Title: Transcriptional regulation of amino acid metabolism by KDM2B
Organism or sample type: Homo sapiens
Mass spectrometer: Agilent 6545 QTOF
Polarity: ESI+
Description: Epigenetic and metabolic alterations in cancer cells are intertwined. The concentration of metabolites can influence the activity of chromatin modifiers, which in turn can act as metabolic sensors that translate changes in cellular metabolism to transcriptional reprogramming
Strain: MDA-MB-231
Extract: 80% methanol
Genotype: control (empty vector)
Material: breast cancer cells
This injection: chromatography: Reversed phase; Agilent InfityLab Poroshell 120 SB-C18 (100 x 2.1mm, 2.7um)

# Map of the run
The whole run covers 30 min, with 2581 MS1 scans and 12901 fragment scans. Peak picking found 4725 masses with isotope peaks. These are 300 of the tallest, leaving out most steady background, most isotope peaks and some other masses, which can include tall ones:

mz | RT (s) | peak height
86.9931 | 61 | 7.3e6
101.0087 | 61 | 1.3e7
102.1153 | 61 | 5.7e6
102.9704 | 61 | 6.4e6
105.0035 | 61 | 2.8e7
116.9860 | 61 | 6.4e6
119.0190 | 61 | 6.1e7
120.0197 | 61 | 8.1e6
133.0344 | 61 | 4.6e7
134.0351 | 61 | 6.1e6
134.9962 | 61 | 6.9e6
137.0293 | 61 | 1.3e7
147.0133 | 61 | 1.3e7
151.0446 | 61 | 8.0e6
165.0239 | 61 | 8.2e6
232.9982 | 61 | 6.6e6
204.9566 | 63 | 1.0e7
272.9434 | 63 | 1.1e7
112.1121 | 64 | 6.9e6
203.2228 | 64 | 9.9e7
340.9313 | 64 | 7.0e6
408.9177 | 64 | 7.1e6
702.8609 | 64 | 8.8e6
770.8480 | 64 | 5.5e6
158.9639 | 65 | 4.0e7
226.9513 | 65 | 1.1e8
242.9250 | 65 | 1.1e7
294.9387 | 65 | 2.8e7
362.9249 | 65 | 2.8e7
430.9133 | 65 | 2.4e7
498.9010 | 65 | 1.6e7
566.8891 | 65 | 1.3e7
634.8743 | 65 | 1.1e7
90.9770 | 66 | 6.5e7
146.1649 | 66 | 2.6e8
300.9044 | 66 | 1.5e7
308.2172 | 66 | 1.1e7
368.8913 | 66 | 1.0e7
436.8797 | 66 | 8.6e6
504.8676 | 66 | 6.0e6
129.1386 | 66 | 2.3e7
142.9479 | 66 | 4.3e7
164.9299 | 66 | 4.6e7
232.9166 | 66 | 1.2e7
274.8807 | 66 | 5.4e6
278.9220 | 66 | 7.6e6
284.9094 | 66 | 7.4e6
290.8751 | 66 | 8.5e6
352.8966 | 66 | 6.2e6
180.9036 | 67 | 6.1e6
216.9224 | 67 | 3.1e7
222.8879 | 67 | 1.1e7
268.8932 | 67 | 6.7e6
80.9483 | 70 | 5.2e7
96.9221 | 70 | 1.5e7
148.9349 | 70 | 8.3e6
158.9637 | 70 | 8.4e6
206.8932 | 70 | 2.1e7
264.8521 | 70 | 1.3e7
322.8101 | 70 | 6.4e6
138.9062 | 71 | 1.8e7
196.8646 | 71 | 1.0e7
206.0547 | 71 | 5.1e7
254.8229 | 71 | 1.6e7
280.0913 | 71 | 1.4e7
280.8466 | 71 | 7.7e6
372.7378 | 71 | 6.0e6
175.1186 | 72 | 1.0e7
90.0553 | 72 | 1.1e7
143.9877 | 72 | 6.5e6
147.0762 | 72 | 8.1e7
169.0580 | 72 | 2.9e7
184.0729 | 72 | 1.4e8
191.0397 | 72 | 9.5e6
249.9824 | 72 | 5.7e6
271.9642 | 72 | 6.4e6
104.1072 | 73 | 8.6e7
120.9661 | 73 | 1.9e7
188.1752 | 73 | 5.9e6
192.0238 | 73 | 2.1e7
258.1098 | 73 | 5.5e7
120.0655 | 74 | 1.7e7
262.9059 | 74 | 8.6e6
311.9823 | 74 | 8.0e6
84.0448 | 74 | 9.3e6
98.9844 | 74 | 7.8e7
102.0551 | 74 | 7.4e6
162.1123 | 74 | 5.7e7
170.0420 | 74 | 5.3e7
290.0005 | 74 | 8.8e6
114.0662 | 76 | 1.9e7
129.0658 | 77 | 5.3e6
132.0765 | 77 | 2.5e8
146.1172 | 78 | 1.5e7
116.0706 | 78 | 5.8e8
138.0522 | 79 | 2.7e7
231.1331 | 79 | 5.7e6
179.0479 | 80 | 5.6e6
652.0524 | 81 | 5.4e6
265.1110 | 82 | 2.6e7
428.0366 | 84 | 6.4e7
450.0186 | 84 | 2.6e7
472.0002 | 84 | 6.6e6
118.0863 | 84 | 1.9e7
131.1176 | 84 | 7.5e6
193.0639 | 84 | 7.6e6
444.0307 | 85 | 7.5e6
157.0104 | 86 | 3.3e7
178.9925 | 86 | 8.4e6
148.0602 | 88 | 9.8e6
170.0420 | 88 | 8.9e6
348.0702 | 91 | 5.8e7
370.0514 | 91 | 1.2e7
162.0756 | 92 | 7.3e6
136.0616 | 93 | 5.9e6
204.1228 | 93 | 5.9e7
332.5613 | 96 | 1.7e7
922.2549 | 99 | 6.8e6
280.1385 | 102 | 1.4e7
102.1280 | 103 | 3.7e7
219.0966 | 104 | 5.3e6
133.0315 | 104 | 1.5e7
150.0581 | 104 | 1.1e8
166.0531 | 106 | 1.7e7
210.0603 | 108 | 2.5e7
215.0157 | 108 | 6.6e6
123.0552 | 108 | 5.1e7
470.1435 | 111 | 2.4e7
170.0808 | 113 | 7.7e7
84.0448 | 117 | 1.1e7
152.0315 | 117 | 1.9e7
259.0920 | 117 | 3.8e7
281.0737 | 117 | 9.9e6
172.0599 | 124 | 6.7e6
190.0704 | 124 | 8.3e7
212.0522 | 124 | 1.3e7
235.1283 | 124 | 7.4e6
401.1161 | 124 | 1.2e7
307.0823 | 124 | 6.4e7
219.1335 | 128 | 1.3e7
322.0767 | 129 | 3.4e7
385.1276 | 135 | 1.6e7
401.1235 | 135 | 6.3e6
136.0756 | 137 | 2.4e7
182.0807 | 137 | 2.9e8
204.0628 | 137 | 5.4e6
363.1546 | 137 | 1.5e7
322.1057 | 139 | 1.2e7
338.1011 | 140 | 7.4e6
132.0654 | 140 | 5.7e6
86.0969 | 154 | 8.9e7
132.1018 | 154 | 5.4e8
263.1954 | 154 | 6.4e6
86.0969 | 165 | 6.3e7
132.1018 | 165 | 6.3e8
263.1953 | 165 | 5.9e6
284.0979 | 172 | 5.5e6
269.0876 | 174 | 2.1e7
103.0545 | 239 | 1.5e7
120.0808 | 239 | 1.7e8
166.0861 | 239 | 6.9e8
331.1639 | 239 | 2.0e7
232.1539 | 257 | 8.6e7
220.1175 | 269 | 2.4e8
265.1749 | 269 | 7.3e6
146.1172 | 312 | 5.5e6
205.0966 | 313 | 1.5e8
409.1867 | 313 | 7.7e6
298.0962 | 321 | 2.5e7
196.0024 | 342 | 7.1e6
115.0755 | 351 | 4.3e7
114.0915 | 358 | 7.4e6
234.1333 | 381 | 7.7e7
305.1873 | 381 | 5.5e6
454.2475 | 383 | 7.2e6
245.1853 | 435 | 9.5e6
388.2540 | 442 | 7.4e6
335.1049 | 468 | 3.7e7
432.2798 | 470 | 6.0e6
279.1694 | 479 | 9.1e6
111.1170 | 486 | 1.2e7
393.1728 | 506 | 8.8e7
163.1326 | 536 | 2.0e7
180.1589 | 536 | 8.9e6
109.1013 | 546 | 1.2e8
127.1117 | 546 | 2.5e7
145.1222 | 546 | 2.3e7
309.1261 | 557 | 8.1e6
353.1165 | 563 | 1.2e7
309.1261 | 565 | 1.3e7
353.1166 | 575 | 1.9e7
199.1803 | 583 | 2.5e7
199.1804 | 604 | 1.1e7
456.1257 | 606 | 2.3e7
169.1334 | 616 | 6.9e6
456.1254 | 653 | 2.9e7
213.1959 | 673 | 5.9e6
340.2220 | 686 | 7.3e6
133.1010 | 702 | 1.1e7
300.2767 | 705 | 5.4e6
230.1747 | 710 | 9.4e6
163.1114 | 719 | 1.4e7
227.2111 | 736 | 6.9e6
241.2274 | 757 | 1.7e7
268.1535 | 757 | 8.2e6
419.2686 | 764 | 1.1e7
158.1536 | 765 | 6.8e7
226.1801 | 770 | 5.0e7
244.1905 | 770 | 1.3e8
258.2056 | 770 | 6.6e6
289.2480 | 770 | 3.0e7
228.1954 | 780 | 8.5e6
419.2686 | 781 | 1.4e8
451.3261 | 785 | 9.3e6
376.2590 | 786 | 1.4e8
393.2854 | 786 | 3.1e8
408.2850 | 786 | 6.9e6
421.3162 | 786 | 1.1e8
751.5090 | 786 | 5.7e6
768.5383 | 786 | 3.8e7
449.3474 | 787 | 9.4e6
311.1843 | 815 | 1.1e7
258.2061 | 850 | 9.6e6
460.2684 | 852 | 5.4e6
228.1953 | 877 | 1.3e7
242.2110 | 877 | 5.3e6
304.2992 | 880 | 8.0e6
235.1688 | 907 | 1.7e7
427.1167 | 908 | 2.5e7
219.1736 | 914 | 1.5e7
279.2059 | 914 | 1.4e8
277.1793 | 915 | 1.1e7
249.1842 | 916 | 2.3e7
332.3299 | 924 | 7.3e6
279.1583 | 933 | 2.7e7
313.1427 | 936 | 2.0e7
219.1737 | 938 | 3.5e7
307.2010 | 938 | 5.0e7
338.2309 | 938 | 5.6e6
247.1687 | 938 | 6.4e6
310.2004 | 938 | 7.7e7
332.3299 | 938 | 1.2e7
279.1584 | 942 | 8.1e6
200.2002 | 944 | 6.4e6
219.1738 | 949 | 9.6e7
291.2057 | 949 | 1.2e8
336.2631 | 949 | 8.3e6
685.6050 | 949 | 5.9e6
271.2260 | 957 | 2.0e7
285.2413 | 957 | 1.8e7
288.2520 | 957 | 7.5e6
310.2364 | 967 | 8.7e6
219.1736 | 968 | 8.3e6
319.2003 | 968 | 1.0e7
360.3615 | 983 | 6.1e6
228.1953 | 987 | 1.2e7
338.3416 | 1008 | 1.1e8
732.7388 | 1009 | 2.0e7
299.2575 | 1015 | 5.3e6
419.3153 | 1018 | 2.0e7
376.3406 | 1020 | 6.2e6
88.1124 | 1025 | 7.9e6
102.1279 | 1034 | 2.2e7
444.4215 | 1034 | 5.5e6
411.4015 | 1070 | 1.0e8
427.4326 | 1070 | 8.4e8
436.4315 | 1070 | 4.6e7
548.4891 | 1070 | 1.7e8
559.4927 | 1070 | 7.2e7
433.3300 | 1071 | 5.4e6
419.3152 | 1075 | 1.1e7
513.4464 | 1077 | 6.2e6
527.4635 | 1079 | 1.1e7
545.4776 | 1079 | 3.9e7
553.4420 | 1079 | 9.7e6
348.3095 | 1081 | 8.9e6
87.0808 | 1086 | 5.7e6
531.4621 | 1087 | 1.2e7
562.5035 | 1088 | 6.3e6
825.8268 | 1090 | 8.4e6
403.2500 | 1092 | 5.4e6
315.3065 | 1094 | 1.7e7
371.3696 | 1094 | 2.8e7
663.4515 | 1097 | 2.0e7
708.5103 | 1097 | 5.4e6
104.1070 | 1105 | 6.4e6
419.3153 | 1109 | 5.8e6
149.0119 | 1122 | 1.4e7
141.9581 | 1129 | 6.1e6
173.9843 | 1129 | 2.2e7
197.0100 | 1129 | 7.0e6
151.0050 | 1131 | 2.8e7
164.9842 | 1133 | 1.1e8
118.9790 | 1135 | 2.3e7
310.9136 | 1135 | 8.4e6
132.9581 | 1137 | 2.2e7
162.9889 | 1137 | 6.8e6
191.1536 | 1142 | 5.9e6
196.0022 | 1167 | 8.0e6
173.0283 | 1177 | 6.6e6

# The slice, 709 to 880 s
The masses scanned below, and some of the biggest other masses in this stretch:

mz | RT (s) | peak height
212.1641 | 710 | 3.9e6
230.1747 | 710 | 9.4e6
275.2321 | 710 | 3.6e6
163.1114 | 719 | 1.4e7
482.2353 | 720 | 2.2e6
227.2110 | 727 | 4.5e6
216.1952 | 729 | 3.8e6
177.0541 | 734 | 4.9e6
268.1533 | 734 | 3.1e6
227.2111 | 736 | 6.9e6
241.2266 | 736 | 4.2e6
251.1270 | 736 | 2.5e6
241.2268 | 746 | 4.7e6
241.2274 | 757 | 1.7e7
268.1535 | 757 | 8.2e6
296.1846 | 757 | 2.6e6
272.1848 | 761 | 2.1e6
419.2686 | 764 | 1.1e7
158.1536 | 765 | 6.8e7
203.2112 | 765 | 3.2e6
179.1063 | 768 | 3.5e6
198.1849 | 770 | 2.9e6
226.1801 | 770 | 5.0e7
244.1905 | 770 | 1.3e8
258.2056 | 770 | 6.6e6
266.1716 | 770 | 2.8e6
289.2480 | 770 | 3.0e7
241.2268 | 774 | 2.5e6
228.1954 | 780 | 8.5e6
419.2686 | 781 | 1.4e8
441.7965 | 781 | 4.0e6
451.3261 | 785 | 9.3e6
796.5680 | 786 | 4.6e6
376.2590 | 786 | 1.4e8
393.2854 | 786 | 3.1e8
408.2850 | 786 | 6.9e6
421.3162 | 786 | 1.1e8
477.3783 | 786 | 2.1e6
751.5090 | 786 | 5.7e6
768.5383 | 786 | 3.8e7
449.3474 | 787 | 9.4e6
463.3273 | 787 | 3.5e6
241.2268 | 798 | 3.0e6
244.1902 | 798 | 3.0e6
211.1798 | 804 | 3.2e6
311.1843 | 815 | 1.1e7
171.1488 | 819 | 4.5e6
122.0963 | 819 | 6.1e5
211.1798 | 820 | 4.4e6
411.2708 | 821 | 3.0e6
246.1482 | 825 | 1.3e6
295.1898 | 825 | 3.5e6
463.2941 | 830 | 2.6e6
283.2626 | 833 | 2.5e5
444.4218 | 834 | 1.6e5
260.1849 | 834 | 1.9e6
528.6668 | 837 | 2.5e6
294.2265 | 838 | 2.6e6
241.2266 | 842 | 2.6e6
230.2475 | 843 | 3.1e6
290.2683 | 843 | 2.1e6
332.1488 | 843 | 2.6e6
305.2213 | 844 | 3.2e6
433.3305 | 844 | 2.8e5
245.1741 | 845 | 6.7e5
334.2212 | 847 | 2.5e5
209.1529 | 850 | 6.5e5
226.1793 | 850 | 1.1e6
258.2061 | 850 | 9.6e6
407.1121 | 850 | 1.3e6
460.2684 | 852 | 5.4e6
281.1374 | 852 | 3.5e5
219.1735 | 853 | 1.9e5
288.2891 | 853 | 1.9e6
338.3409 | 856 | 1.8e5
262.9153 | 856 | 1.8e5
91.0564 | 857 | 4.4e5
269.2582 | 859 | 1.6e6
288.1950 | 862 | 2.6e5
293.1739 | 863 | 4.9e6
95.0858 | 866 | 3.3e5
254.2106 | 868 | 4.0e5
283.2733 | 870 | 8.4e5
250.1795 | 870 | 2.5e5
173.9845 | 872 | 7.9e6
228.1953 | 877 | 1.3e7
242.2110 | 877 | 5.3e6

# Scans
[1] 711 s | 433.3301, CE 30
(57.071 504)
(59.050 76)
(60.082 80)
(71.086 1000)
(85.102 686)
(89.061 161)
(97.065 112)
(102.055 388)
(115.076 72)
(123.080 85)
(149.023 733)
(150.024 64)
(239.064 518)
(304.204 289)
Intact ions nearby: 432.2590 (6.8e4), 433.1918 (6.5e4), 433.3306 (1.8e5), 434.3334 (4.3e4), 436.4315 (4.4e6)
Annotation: Composition C27H45O4+; not identified further. Estimated probability 1.00.
Peak formulas, by exact mass: 304.204 C19H28O3+• | 149.023 C8H5O3+ | 123.080 C8H11O+ | 115.076 C6H11O2+ | 97.065 C6H9O+ | 85.102 C6H13+ | 71.086 C5H11+ | 59.050 C3H7O+ | 57.071 C4H9+

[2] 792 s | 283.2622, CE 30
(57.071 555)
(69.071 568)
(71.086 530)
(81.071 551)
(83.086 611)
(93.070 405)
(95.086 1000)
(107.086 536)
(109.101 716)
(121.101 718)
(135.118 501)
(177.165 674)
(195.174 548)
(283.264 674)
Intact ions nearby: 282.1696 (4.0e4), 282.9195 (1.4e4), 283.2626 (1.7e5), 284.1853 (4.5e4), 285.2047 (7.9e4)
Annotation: C18H35O2+; most likely C18H34O2 as [M+H]+. No structure assigned. Estimated probability 0.77.
Peak formulas, by exact mass: 283.264 C18H35O2+ (precursor) | 135.118 C10H15+ | 121.101 C9H13+ | 109.101 C8H13+ | 107.086 C8H11+ | 95.086 C7H11+ | 93.070 C7H9+ | 83.086 C6H11+ | 81.071 C6H9+ | 71.086 C5H11+ | 69.071 C5H9+ | 57.071 C4H9+

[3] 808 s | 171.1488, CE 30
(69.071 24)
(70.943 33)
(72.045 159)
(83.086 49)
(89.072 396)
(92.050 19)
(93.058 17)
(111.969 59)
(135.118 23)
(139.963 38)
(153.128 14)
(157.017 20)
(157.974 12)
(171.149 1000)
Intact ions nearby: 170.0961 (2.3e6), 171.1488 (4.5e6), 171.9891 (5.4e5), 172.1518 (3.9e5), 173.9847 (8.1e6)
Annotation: [M+H]+ of C9H18N2O; best candidate, uncertain: 3-Cyclohexyl-1,1-dimethylurea, CN(C)C(=O)NC1CCCCC1. Estimated probability 0.63.
Candidates for C9H18N2O [M+H]+, with the chance of each: 63% 3-Cyclohexyl-1,1-dimethylurea, CN(C)C(=O)NC1CCCCC1 | 37% none of these
Peak formulas, by exact mass: 171.149 C9H19N2O+ (precursor) | 92.050 C6H6N+ | 89.072 C3H9N2O+ | 83.086 C6H11+ | 72.045 C3H6NO+ | 69.071 C5H9+

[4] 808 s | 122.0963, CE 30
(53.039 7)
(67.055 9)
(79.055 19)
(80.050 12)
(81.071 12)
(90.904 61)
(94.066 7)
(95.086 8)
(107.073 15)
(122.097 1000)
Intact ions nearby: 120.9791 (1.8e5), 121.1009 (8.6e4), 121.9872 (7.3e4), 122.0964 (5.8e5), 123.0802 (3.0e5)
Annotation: C8H12N+; most likely C8H11N as [M+H]+. No structure assigned. Estimated probability 0.87.
Candidates for C8H11N [M+H]+, with the chance of each: 48% 2,4,6-Trimethylpyridine, Cc1cc(C)nc(C)c1 | 52% none of these
Peak formulas, by exact mass: 122.097 C8H12N+ (precursor) | 107.073 C7H9N+• | 95.086 C7H11+ | 94.066 C6H8N+ | 81.071 C6H9+ | 80.050 C5H6N+ | 79.055 C6H7+ | 67.055 C5H7+ | 53.039 C4H5+

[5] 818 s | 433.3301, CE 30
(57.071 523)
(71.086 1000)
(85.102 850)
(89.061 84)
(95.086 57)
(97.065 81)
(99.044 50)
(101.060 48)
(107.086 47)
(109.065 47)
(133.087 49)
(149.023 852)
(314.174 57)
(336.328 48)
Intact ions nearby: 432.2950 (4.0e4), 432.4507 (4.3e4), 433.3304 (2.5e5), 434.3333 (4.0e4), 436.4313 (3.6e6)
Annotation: Composition C27H45O4+; not identified further. Estimated probability 1.00. Likely class: Benzene and substituted derivatives.
Peak formulas, by exact mass: 149.023 C8H5O3+ | 109.065 C7H9O+ | 107.086 C8H11+ | 101.060 C5H9O2+ | 99.044 C5H7O2+ | 97.065 C6H9O+ | 95.086 C7H11+ | 85.102 C6H13+ | 71.086 C5H11+ | 57.071 C4H9+

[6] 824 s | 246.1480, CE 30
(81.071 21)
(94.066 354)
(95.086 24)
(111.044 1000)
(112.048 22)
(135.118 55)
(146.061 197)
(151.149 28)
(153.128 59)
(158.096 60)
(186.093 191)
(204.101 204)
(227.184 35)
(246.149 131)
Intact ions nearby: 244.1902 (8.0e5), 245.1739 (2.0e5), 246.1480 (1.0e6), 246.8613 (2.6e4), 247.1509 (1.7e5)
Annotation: Composition C15H20NO2+; not identified further. Estimated probability 1.00.
Peak formulas, by exact mass: 246.149 C15H20NO2+ (precursor) | 186.093 C12H12NO+ | 158.096 C11H12N+ | 153.128 C10H17O+ | 146.061 C9H8NO+ | 135.118 C10H15+ | 111.044 C6H7O2+ | 94.066 C6H8N+

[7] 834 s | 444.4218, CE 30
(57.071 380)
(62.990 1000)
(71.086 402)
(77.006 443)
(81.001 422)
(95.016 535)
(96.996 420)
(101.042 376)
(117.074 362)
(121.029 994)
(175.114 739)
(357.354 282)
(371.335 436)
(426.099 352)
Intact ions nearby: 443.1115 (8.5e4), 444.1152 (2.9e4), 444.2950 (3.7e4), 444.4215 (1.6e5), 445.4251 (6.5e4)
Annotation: Fragments with one fitting formula: 71.086 C5H11+, 57.071 C4H9+. Formula: undetermined. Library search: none.

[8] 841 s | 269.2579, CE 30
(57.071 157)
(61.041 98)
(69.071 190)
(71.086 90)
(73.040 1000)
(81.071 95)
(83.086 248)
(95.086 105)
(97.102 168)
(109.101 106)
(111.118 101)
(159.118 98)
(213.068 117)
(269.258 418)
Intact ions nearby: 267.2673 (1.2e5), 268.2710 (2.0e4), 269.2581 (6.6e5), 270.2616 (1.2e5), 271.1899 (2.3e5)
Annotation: C16H33N2O+; most likely C16H32N2O as [M+H]+. No structure assigned. Estimated probability 0.79.
Peak formulas, by exact mass: 269.258 C16H33N2O+ (precursor) | 111.118 C8H15+ | 109.101 C8H13+ | 97.102 C7H13+ | 95.086 C7H11+ | 83.086 C6H11+ | 81.071 C6H9+ | 73.040 C2H5N2O+ | 71.086 C5H11+ | 69.071 C5H9+ | 57.071 C4H9+

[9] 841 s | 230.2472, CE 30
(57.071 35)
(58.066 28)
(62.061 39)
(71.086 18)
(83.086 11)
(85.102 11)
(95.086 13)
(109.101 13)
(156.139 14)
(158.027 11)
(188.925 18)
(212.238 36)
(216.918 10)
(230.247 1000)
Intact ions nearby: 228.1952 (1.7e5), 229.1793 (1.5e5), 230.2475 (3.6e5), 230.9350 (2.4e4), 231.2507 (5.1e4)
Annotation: Composition C14H32NO+; not identified further. Estimated probability 0.99.
Peak formulas, by exact mass: 230.247 C14H32NO+ (precursor) | 212.238 C14H30N+ | 109.101 C8H13+ | 95.086 C7H11+ | 85.102 C6H13+ | 83.086 C6H11+ | 71.086 C5H11+ | 62.061 C2H8NO+ | 58.066 C3H8N+ | 57.071 C4H9+

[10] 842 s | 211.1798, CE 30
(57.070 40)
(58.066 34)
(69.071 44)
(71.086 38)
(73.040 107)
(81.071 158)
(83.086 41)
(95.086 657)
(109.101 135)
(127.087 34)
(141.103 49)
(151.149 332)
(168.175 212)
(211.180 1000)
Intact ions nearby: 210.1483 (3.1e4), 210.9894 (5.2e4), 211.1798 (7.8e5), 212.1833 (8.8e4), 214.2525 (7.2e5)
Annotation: C12H23N2O+; most likely C12H22N2O as [M+H]+. No structure assigned. Estimated probability 0.92.
Peak formulas, by exact mass: 211.180 C12H23N2O+ (precursor) | 168.175 C11H22N+ | 151.149 C11H19+ | 141.103 C7H13N2O+ | 127.087 C6H11N2O+ | 109.101 C8H13+ | 95.086 C7H11+ | 83.086 C6H11+ | 81.071 C6H9+ | 73.040 C2H5N2O+ | 71.086 C5H11+ | 69.071 C5H9+ | 58.066 C3H8N+ | 57.070 C4H9+

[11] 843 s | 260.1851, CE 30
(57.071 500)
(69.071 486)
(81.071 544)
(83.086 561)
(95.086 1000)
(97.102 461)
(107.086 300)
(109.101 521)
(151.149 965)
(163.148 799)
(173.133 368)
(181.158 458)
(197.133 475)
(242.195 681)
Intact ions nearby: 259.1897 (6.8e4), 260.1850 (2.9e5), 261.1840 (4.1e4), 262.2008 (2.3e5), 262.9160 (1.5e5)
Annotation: Composition C13H26NO4+; not identified further. Estimated probability 1.00.
Peak formulas, by exact mass: 181.158 C12H21O+ | 163.148 C12H19+ | 151.149 C11H19+ | 109.101 C8H13+ | 107.086 C8H11+ | 97.102 C7H13+ | 95.086 C7H11+ | 83.086 C6H11+ | 81.071 C6H9+ | 69.071 C5H9+ | 57.071 C4H9+

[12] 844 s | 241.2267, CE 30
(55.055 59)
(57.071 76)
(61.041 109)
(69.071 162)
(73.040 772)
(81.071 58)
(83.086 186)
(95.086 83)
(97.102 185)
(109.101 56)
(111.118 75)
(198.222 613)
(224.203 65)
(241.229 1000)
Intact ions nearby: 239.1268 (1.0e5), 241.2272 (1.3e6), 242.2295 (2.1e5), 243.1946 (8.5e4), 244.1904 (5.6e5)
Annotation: C14H29N2O+; most likely C14H28N2O as [M+H]+. No structure assigned. Estimated probability 0.88.
Candidates for C14H28N2O [M+H]+, with the chance of each: 8% 5,5-dipentyl-1,3-diazinan-2-one, CCCCCC1(CCCCC)CNC(=O)NC1 | 8% 4-undecylimidazolidin-2-one, CCCCCCCCCCCC1CNC(=O)N1 | 84% none of these
Peak formulas, by exact mass: 241.229 C14H29N2O+ (precursor) | 198.222 C13H28N+ | 111.118 C8H15+ | 109.101 C8H13+ | 97.102 C7H13+ | 95.086 C7H11+ | 83.086 C6H11+ | 81.071 C6H9+ | 73.040 C2H5N2O+ | 69.071 C5H9+ | 57.071 C4H9+ | 55.055 C4H7+

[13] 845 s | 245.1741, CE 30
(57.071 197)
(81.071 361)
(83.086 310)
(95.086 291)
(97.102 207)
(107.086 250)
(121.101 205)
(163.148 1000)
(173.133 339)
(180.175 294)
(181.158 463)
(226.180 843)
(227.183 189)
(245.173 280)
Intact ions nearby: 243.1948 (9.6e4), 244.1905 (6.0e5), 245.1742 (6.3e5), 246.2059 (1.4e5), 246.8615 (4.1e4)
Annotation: C13H25O4+; most likely C13H24O4 as [M+H]+. No structure assigned. Estimated probability 0.95.
Candidates for C13H24O4 [M+H]+, with the chance of each: 12% Brassylic acid, O=C(O)CCCCCCCCCCCC(=O)O | 3% 12-methoxy-12-oxododecanoic acid, COC(=O)CCCCCCCCCCC(=O)O | 85% none of these
Peak formulas, by exact mass: 245.173 C13H25O4+ (precursor) | 173.133 C13H17+ | 163.148 C12H19+ | 121.101 C9H13+ | 107.086 C8H11+ | 97.102 C7H13+ | 95.086 C7H11+ | 83.086 C6H11+ | 81.071 C6H9+ | 57.071 C4H9+

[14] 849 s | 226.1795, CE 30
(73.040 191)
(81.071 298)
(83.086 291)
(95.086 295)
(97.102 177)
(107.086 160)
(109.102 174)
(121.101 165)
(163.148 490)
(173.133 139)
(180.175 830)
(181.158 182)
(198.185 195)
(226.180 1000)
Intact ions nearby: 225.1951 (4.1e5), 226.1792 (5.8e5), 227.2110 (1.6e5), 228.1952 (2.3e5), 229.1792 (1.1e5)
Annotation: Composition C13H24NO2+; not identified further. Estimated probability 1.00.
Peak formulas, by exact mass: 226.180 C13H24NO2+ (precursor) | 180.175 C12H22N+ | 173.133 C13H17+ | 163.148 C12H19+ | 121.101 C9H13+ | 109.102 C8H13+ | 107.086 C8H11+ | 97.102 C7H13+ | 95.086 C7H11+ | 83.086 C6H11+ | 81.071 C6H9+

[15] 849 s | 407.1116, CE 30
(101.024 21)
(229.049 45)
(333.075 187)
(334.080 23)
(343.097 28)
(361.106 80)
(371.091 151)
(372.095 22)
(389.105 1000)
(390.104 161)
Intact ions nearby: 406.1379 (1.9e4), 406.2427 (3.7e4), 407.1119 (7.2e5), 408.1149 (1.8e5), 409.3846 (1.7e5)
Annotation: C23H19O7+; most likely C23H18O7 as [M+H]+. No structure assigned. Estimated probability 0.95.
Candidates for C23H18O7 [M+H]+, with the chance of each: 19% O=C(O)CCC(=O)c1ccc(Oc2ccc(Oc3ccc(C(=O)O)cc3)cc2)cc1 (in silico) | 81% none of these
Peak formulas, by exact mass: 389.105 C23H17O6+

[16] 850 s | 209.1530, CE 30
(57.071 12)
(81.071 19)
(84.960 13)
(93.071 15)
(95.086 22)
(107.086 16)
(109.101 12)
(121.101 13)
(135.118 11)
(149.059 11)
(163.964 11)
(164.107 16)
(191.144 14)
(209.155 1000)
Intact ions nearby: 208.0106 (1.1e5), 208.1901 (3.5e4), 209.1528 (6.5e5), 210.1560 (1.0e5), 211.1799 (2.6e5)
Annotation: C13H21O2+; most likely C13H20O2 as [M+H]+. No structure assigned. Estimated probability 0.94.
Peak formulas, by exact mass: 209.155 C13H21O2+ (precursor) | 191.144 C13H19O+ | 135.118 C10H15+ | 121.101 C9H13+ | 109.101 C8H13+ | 107.086 C8H11+ | 95.086 C7H11+ | 93.071 C7H9+ | 81.071 C6H9+ | 57.071 C4H9+

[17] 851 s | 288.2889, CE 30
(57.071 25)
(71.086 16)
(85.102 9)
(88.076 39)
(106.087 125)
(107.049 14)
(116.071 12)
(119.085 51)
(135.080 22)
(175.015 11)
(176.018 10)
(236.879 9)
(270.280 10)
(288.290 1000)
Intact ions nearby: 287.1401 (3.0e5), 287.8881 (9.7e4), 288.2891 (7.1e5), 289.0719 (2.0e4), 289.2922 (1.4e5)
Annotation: Composition C17H38NO2+; not identified further. Estimated probability 0.95.
Peak formulas, by exact mass: 288.290 C17H38NO2+ (precursor) | 270.280 C17H36NO+ | 106.087 C4H12NO2+ | 88.076 C4H10NO+ | 85.102 C6H13+ | 71.086 C5H11+ | 57.071 C4H9+

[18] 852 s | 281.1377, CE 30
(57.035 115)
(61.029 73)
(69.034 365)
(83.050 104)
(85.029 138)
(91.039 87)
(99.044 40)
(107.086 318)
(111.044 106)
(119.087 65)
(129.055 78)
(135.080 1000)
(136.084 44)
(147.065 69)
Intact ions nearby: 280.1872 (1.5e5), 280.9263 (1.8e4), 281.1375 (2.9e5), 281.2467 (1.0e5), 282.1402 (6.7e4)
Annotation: Composition C15H21O5+; not identified further. Estimated probability 1.00.
Candidates for C15H22O6 [M+H-H2O]+, with the chance of each: 27% Cc1ccc(C2OC(CO)C(O)C(C(O)CO)O2)cc1C | 9% Cc1ccc(C2OCC(O)C(C(O)C(O)CO)O2)cc1C | 7% Cc1ccc(C2OCC(O)C(C(O)C(O)CO)O2)c(C)c1 | 57% none of these
Peak formulas, by exact mass: 147.065 C6H11O4+ | 135.080 C9H11O+ | 129.055 C6H9O3+ | 119.087 C9H11+ | 111.044 C6H7O2+ | 107.086 C8H11+ | 99.044 C5H7O2+ | 91.039 C3H7O3+ | 85.029 C4H5O2+ | 83.050 C5H7O+ | 69.034 C4H5O+ | 61.029 C2H5O2+ | 57.035 C3H5O+

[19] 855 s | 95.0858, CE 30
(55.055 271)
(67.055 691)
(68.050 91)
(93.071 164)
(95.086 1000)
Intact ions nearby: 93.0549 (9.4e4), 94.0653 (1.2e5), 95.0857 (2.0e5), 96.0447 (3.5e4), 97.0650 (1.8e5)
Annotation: Composition C7H11+; not identified further. Estimated probability 0.99.
Peak formulas, by exact mass: 95.086 C7H11+ (precursor) | 67.055 C5H7+ | 55.055 C4H7+

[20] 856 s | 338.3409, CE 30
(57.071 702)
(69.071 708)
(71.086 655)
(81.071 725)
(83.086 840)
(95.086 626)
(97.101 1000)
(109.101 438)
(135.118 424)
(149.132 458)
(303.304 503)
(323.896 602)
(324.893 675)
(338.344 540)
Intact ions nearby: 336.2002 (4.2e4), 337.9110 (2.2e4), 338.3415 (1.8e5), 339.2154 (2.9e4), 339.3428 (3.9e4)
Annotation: Lipid FA 22:1 amide (C22H43NO, [M+H]+); chains and positions are not fixed. Estimated probability 0.93.
Peak formulas, by exact mass: 338.344 C22H44NO+ (precursor) | 149.132 C11H17+ | 135.118 C10H15+ | 109.101 C8H13+ | 97.101 C7H13+ | 95.086 C7H11+ | 83.086 C6H11+ | 81.071 C6H9+ | 71.086 C5H11+ | 69.071 C5H9+ | 57.071 C4H9+

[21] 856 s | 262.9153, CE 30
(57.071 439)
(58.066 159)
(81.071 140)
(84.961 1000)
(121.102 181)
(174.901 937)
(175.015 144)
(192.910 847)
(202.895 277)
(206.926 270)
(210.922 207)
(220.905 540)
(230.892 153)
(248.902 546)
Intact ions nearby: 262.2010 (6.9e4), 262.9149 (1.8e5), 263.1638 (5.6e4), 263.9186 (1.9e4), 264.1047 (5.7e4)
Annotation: Likely inorganic or metal-containing ion. Estimated probability 0.80.

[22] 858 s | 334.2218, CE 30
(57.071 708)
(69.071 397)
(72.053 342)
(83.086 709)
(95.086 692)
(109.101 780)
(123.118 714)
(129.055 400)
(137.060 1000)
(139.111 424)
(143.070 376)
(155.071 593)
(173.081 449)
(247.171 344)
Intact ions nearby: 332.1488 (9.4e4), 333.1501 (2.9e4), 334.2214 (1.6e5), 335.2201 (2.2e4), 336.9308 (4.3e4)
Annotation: Composition C16H32NO6+; not identified further. Estimated probability 0.98.
Peak formulas, by exact mass: 173.081 C8H13O4+ | 155.071 C8H11O3+ | 143.070 C7H11O3+ | 139.111 C9H15O+ | 137.060 C8H9O2+ | 129.055 C6H9O3+ | 123.118 C9H15+ | 109.101 C8H13+ | 95.086 C7H11+ | 83.086 C6H11+ | 69.071 C5H9+ | 57.071 C4H9+

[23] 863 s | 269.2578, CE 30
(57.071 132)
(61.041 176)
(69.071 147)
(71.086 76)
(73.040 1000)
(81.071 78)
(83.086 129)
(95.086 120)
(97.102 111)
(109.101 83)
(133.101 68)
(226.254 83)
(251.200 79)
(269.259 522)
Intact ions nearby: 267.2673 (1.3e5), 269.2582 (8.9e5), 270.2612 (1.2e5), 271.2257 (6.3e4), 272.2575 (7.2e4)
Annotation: C16H33N2O+; most likely C16H32N2O as [M+H]+. No structure assigned. Estimated probability 0.80.
Peak formulas, by exact mass: 269.259 C16H33N2O+ (precursor) | 226.254 C15H32N+ | 133.101 C10H13+ | 109.101 C8H13+ | 97.102 C7H13+ | 95.086 C7H11+ | 83.086 C6H11+ | 81.071 C6H9+ | 73.040 C2H5N2O+ | 71.086 C5H11+ | 69.071 C5H9+ | 57.071 C4H9+

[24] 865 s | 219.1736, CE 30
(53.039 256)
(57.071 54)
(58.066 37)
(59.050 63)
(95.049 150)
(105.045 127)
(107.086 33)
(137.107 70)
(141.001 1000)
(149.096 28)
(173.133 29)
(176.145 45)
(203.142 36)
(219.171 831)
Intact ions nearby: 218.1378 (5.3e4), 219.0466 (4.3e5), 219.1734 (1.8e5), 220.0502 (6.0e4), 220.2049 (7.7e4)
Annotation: Fragments with one fitting formula: 95.049 C6H7O+, 59.050 C3H7O+. Formula: undetermined. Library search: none. The spectrum may be mixed.

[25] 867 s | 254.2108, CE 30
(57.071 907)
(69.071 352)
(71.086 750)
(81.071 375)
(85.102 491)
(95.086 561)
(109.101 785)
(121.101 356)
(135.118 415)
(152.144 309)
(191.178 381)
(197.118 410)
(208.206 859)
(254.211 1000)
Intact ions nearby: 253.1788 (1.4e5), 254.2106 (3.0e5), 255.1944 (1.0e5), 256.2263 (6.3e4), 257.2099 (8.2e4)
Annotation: Composition C15H28NO2+; not identified further. Estimated probability 0.98.
Peak formulas, by exact mass: 254.211 C15H28NO2+ (precursor) | 152.144 C10H18N+ | 135.118 C10H15+ | 121.101 C9H13+ | 109.101 C8H13+ | 95.086 C7H11+ | 85.102 C6H13+ | 81.071 C6H9+ | 71.086 C5H11+ | 69.071 C5H9+ | 57.071 C4H9+

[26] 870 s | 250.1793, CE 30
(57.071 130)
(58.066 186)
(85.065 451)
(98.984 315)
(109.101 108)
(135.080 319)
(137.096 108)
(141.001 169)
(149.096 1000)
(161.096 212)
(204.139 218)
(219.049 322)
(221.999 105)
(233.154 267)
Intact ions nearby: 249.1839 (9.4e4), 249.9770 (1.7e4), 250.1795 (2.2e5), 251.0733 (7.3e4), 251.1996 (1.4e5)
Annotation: Composition C15H24NO2+; not identified further. Estimated probability 0.93.
Peak formulas, by exact mass: 233.154 C15H21O2+ | 204.139 C13H18NO+ | 161.096 C11H13O+ | 149.096 C10H13O+ | 137.096 C9H13O+ | 135.080 C9H11O+ | 109.101 C8H13+ | 85.065 C5H9O+ | 57.071 C4H9+

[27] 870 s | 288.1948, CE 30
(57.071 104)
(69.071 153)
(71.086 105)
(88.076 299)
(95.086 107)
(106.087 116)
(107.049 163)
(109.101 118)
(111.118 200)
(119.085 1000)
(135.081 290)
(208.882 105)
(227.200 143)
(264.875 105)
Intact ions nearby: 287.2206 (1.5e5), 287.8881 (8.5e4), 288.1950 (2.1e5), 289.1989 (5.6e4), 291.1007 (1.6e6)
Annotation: Composition C18H26NO2+; not identified further. Estimated probability 1.00.
Peak formulas, by exact mass: 135.081 C9H11O+ | 119.085 C9H11+ | 111.118 C8H15+ | 109.101 C8H13+ | 107.049 C7H7O+ | 95.086 C7H11+ | 71.086 C5H11+ | 69.071 C5H9+ | 57.071 C4H9+

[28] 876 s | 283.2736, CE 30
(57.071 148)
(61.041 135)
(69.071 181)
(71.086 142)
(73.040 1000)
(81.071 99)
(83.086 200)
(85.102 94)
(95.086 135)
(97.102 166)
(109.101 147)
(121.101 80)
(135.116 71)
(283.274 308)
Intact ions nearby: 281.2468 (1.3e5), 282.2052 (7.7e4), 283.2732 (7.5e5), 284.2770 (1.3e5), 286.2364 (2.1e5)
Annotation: C17H35N2O+; most likely C17H34N2O as [M+H]+. No structure assigned. Estimated probability 0.80.
Candidates for C17H34N2O [M+H]+, with the chance of each: 46% [(Z)-hexadec-7-enyl]urea, CCCCCCCCC=CCCCCCCNC(N)=O | 54% none of these
Peak formulas, by exact mass: 283.274 C17H35N2O+ (precursor) | 121.101 C9H13+ | 109.101 C8H13+ | 97.102 C7H13+ | 95.086 C7H11+ | 85.102 C6H13+ | 83.086 C6H11+ | 81.071 C6H9+ | 73.040 C2H5N2O+ | 71.086 C5H11+ | 69.071 C5H9+ | 57.071 C4H9+

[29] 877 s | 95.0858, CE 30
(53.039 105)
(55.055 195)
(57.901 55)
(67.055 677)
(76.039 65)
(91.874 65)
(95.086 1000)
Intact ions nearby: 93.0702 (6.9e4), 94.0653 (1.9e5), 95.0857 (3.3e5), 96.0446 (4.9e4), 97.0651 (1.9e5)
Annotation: Composition C7H11+; not identified further. Estimated probability 1.00.
Peak formulas, by exact mass: 95.086 C7H11+ (precursor) | 67.055 C5H7+ | 55.055 C4H7+ | 53.039 C4H5+

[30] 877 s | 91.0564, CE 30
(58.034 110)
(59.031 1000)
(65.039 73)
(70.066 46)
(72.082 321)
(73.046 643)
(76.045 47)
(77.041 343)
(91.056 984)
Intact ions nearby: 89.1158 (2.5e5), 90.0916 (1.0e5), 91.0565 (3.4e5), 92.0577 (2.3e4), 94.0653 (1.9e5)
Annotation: Mass differences fit H2O to 73.046, CH4O to 59.031. Formula: undetermined. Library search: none.

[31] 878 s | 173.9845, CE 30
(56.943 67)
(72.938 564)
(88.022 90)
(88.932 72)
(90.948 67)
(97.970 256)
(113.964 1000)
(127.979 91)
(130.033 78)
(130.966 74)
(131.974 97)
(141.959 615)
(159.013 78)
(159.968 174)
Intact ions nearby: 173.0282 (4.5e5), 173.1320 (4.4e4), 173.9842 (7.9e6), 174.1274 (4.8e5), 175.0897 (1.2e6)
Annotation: Likely inorganic or metal-containing ion. Estimated probability 0.80.

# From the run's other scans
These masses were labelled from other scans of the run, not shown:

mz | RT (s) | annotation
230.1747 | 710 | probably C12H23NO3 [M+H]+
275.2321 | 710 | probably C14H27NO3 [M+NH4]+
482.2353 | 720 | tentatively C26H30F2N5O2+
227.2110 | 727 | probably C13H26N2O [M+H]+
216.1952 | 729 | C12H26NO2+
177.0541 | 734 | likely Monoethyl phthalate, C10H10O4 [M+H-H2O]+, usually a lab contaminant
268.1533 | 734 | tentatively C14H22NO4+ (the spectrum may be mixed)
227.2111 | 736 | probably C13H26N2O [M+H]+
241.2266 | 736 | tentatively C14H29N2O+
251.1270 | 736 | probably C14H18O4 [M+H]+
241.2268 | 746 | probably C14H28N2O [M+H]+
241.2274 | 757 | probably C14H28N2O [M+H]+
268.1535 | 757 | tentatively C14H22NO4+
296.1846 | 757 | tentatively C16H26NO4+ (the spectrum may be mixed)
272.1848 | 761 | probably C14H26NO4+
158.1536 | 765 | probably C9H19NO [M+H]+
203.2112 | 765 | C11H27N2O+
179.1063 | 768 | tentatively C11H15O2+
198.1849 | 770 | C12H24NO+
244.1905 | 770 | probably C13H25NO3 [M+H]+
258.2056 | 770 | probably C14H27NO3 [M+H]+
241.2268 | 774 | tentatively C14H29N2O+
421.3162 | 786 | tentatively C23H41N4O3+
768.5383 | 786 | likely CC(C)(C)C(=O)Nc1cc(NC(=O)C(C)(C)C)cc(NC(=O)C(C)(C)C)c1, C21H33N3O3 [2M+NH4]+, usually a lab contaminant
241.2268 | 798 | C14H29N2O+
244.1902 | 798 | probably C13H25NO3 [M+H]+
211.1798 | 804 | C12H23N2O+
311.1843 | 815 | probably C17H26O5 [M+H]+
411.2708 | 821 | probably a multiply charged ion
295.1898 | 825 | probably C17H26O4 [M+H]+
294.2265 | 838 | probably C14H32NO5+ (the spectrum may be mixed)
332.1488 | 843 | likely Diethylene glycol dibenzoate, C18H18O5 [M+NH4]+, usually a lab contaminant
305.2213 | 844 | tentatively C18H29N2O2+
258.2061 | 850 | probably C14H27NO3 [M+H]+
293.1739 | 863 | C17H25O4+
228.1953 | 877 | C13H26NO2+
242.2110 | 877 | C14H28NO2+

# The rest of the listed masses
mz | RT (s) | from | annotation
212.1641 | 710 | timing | probably [M+H-H2O]+ of the molecule that gives 230.1747 (C12H23NO3)
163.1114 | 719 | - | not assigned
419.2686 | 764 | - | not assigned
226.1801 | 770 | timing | probably [M+H-H2O]+ of the molecule that gives 244.1905 (C13H25NO3)
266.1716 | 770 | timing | probably [M+Na]+ of the molecule that gives 244.1905 (C13H25NO3)
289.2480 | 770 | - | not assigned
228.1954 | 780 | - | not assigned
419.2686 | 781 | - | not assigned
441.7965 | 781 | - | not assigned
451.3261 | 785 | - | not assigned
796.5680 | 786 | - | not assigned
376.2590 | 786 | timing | probably [M+H]+ of the molecule that gives 768.5383 (C21H33N3O3), usually a lab contaminant
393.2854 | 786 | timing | probably [M+NH4]+ of the molecule that gives 768.5383 (C21H33N3O3), usually a lab contaminant
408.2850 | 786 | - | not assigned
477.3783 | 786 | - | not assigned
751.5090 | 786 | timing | probably [2M+H]+ of the molecule that gives 768.5383 (C21H33N3O3), usually a lab contaminant
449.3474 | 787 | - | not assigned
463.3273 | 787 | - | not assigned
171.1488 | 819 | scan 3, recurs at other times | tentatively 3-Cyclohexyl-1,1-dimethylurea, C9H18N2O [M+H]+ (perhaps background, or a peak's tail)
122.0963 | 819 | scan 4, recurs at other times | probably C8H11N [M+H]+ (perhaps background, or a peak's tail)
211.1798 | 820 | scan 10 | probably C12H22N2O [M+H]+
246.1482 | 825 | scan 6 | C15H20NO2+
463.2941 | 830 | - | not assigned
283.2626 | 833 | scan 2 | probably C18H34O2 [M+H]+
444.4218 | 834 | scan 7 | not assigned
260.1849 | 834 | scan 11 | C13H26NO4+
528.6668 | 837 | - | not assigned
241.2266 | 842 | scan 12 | probably C14H28N2O [M+H]+
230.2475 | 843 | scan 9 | C14H32NO+
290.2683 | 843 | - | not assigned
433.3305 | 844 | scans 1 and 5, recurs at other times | C27H45O4+ (perhaps background, or a peak's tail)
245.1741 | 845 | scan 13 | probably C13H24O4 [M+H]+
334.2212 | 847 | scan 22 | C16H32NO6+
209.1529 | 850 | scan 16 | probably C13H20O2 [M+H]+
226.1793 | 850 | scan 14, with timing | probably [M+NH4]+ of the molecule that gives 209.1529 (C13H20O2)
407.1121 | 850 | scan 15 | probably C23H18O7 [M+H]+
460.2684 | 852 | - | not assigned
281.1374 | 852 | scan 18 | C15H21O5+
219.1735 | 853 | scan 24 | not assigned
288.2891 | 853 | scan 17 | C17H38NO2+
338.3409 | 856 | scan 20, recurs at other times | FA 22:1 amide, C22H43NO [M+H]+, usually a lab contaminant (perhaps background, or a peak's tail)
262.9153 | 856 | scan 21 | probably an inorganic or metal-containing ion
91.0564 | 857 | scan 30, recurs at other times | not assigned (perhaps background, or a peak's tail)
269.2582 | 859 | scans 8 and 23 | probably C16H32N2O [M+H]+
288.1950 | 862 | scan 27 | C18H26NO2+
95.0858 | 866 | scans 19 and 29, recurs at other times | C7H11+ (perhaps background, or a peak's tail)
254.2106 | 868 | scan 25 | C15H28NO2+
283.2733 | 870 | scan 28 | probably C17H34N2O [M+H]+
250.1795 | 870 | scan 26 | C15H24NO2+
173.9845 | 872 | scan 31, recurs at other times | probably an inorganic or metal-containing ion (perhaps background, or a peak's tail)

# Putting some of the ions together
- At 710 s, 2 masses probably come from one molecule, C12H23NO3: 230.1747 [M+H]+ and 212.1641 [M+H-H2O]+.
- At 770 s, 3 masses probably come from one molecule, C13H25NO3: 244.1905 [M+H]+, 266.1716 [M+Na]+ and 226.1801 [M+H-H2O]+.
- At 786 s, 4 masses probably come from one molecule, likely CC(C)(C)C(=O)Nc1cc(NC(=O)C(C)(C)C)cc(NC(=O)C(C)(C)C)c1 (C21H33N3O3), usually a lab contaminant: 768.5383 [2M+NH4]+, 376.2590 [M+H]+, 393.2854 [M+NH4]+ and 751.5090 [2M+H]+.
- At 850 s, 2 masses probably come from one molecule, C13H20O2: 209.1529 [M+H]+ and 226.1793 [M+NH4]+.